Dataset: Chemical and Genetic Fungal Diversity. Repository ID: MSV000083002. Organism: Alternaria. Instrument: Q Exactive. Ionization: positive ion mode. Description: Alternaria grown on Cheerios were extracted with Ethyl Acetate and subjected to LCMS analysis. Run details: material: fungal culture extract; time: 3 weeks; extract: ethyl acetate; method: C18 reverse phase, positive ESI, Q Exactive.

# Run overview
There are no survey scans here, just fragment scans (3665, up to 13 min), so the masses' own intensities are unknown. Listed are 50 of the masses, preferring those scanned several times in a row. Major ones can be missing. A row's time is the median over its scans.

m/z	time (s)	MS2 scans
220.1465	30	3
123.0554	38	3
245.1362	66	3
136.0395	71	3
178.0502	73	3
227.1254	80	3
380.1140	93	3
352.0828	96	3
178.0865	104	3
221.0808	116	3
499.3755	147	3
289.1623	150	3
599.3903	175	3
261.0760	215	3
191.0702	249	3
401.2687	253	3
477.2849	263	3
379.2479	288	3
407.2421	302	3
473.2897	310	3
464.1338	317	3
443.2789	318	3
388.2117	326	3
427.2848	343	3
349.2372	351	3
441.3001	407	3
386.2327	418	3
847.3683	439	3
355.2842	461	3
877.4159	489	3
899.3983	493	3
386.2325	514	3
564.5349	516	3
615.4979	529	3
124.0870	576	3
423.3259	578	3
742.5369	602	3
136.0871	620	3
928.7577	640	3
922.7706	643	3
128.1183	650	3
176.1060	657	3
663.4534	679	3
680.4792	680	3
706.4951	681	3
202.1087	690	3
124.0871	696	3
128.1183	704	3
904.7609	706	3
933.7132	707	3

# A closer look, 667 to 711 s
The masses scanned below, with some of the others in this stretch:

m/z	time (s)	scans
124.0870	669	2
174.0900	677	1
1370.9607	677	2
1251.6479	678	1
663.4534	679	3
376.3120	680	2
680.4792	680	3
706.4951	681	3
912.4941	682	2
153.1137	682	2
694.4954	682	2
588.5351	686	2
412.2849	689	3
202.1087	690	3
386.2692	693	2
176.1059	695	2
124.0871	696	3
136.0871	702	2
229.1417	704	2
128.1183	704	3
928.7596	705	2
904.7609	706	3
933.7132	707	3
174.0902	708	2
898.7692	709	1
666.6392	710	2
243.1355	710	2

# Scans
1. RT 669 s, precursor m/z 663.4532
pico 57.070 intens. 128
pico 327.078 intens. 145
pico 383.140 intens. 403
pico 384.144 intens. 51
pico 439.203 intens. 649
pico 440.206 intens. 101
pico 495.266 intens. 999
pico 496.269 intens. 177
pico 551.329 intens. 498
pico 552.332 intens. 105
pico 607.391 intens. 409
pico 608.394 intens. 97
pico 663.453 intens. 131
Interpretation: C42H63O4P, seen as [M+H]+. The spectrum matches Tris(2,4-di-tert-butylphenyl)phosphate, CC(C)(C)c1ccc(OP(=O)(Oc2ccc(C(C)(C)C)cc2C(C)(C)C)Oc2ccc(C(C)(C)C)cc2C(C)(C)C)c(C(C)(C)C)c1 (MSI level 2).
Fragment ions:
- 327.078 = C18H16O4P+
- 383.140 = C22H24O4P+
- 439.203 = C26H32O4P+
- 495.266 = C30H40O4P+
- 551.329 = C34H48O4P+
- 607.391 = C38H56O4P+
- 663.453 = C42H64O4P+ precursor

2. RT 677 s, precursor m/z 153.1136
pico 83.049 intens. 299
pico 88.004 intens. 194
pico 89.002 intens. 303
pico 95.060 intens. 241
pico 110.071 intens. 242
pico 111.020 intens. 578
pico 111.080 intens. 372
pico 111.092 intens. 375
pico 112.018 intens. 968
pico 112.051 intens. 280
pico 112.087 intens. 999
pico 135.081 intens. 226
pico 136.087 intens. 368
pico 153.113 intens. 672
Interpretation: Ion formula C7H13N4+; adduct and structure open.

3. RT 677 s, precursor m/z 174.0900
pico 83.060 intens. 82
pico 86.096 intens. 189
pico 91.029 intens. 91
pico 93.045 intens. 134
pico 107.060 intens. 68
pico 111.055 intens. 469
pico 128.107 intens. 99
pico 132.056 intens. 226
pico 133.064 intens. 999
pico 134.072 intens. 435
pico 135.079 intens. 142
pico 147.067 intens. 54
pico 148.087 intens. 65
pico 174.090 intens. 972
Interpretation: Low-mass fragments fit 147.067 C7H7N4+, 134.072 C7H8N3+, 132.056 C7H6N3+, 107.060 C6H7N2+, 86.096 C5H12N+.

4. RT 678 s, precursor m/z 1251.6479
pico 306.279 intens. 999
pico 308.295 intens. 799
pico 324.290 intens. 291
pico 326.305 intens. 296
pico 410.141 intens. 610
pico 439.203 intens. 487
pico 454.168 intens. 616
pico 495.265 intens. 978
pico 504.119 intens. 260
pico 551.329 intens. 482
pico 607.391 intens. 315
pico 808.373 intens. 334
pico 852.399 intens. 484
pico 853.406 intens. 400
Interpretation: Unassigned.

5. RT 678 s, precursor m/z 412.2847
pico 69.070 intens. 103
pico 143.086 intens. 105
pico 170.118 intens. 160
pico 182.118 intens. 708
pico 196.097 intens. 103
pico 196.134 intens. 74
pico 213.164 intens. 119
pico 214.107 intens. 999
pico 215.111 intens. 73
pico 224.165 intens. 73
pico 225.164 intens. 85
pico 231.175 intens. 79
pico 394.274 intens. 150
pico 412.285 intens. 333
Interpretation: Ion formula C26H38NO3+; adduct and structure open. (p = 0.99).
Fragment ions:
- 69.070 = C5H9+
- 143.086 = C11H11+
- 170.118 = C9H16NO2+
- 182.118 = C10H16NO2+
- 196.097 = C10H14NO3+
- 196.134 = C11H18NO2+
- 213.164 = C16H21+
- 224.165 = C13H22NO2+
- 225.164 = C17H21+
- 231.175 = C16H23O+
- 394.274 = C26H36NO2+
- 412.285 = C26H38NO3+ precursor

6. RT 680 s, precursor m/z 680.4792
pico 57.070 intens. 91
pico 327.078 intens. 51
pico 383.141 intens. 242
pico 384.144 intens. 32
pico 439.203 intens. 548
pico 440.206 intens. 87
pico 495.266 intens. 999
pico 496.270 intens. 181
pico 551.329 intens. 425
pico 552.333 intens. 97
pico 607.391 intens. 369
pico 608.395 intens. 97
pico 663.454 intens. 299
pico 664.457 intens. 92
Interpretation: Comes out with scan 1, and together they fit one molecule, C42H63O4P, as [M+H]+ there and [M+NH4]+ here. Likely Tris(2,4-di-tert-butylphenyl)phosphate, CC(C)(C)c1ccc(OP(=O)(Oc2ccc(C(C)(C)C)cc2C(C)(C)C)Oc2ccc(C(C)(C)C)cc2C(C)(C)C)c(C(C)(C)C)c1 (C42H63O4P, [M+NH4]+). (p = 0.86).
Structure candidates for C42H63O4P [M+NH4]+, most likely first:
- Tris(2,4-di-tert-butylphenyl)phosphate, CC(C)(C)c1ccc(OP(=O)(Oc2ccc(C(C)(C)C)cc2C(C)(C)C)Oc2ccc(C(C)(C)C)cc2C(C)(C)C)c(C(C)(C)C)c1, p=0.86
- other, p=0.14
Fragment ions:
- 57.070 = C4H9+ from *C(C)(C)C
- 327.078 = C18H16O4P+
- 383.141 = C22H24O4P+
- 439.203 = C26H32O4P+
- 495.266 = C30H40O4P+
- 551.329 = C34H48O4P+
- 607.391 = C38H56O4P+
- 663.454 = C42H64O4P+

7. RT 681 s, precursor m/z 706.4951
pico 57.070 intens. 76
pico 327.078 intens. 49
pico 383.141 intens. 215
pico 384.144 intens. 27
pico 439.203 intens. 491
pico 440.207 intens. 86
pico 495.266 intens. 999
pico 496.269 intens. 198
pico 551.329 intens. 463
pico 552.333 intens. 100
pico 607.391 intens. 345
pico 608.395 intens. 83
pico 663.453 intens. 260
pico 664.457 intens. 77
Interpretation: Low-mass fragments fit 57.070 C4H9+. Ranked ion formulas (unconfirmed): C46H64N3O3+ 0.17.

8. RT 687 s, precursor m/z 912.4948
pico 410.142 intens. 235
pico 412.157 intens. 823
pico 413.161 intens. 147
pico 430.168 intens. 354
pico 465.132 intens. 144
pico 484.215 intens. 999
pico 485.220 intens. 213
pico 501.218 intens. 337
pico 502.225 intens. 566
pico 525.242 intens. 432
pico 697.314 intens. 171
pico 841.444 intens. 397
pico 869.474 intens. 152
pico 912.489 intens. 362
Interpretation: Not annotated.

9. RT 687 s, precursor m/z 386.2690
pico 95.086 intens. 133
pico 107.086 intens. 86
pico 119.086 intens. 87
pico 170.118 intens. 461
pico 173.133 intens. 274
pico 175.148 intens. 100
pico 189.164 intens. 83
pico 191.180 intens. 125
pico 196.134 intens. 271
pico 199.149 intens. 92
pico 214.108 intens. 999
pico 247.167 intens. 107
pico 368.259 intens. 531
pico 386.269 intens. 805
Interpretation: Ion C24H36NO3+, likely [M+H]+ of C24H35NO3; structure open. (p = 0.91).
Fragment ions:
- 95.086 = C7H11+
- 107.086 = C8H11+
- 119.086 = C9H11+
- 170.118 = C9H16NO2+
- 173.133 = C13H17+
- 175.148 = C13H19+
- 189.164 = C14H21+
- 191.180 = C14H23+
- 196.134 = C11H18NO2+
- 199.149 = C15H19+
- 368.259 = C24H34NO2+
- 386.269 = C24H36NO3+ precursor

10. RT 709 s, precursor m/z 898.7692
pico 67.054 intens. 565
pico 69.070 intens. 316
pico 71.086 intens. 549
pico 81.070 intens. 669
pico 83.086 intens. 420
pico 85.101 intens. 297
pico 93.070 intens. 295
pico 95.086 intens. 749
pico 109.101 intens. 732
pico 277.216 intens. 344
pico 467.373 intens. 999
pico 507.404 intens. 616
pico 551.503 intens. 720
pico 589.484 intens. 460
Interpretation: Low-mass fragments fit 109.101 C8H13+, 95.086 C7H11+, 93.070 C7H9+, 85.101 C6H13+, 83.086 C6H11+, 81.070 C6H9+, 71.086 C5H11+, 69.070 C5H9+, 67.054 C5H7+.

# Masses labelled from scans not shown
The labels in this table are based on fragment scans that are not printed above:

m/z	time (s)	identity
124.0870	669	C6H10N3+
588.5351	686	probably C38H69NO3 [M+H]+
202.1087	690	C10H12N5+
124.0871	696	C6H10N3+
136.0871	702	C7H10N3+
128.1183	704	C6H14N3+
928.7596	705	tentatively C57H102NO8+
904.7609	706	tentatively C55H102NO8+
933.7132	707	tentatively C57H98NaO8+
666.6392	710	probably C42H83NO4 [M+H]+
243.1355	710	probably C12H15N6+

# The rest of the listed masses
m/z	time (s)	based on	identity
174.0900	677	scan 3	no label
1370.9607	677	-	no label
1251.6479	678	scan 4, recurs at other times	no label (perhaps background, or a peak's tail)
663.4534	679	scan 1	putatively Tris(2,4-di-tert-butylphenyl)phosphate, C42H63O4P [M+H]+, usually a lab contaminant
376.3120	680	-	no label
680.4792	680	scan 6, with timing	probably [M+NH4]+ of the molecule that gives 663.4534 (putatively Tris(2,4-di-tert-butylphenyl)phosphate), usually a lab contaminant
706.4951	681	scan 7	no label
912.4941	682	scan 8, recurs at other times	no label (perhaps background, or a peak's tail)
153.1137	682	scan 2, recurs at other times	probably C7H13N4+ (perhaps background, or a peak's tail)
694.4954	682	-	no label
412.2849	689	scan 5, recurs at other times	C26H38NO3+ (perhaps background, or a peak's tail)
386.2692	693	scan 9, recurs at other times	probably C24H35NO3 [M+H]+ (perhaps background, or a peak's tail)
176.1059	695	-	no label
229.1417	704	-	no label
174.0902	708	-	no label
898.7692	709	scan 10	no label

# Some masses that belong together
- At 679 s, 2 masses probably come from one molecule, putatively Tris(2,4-di-tert-butylphenyl)phosphate (C42H63O4P), usually a lab contaminant: 663.4534 [M+H]+ and 680.4792 [M+NH4]+.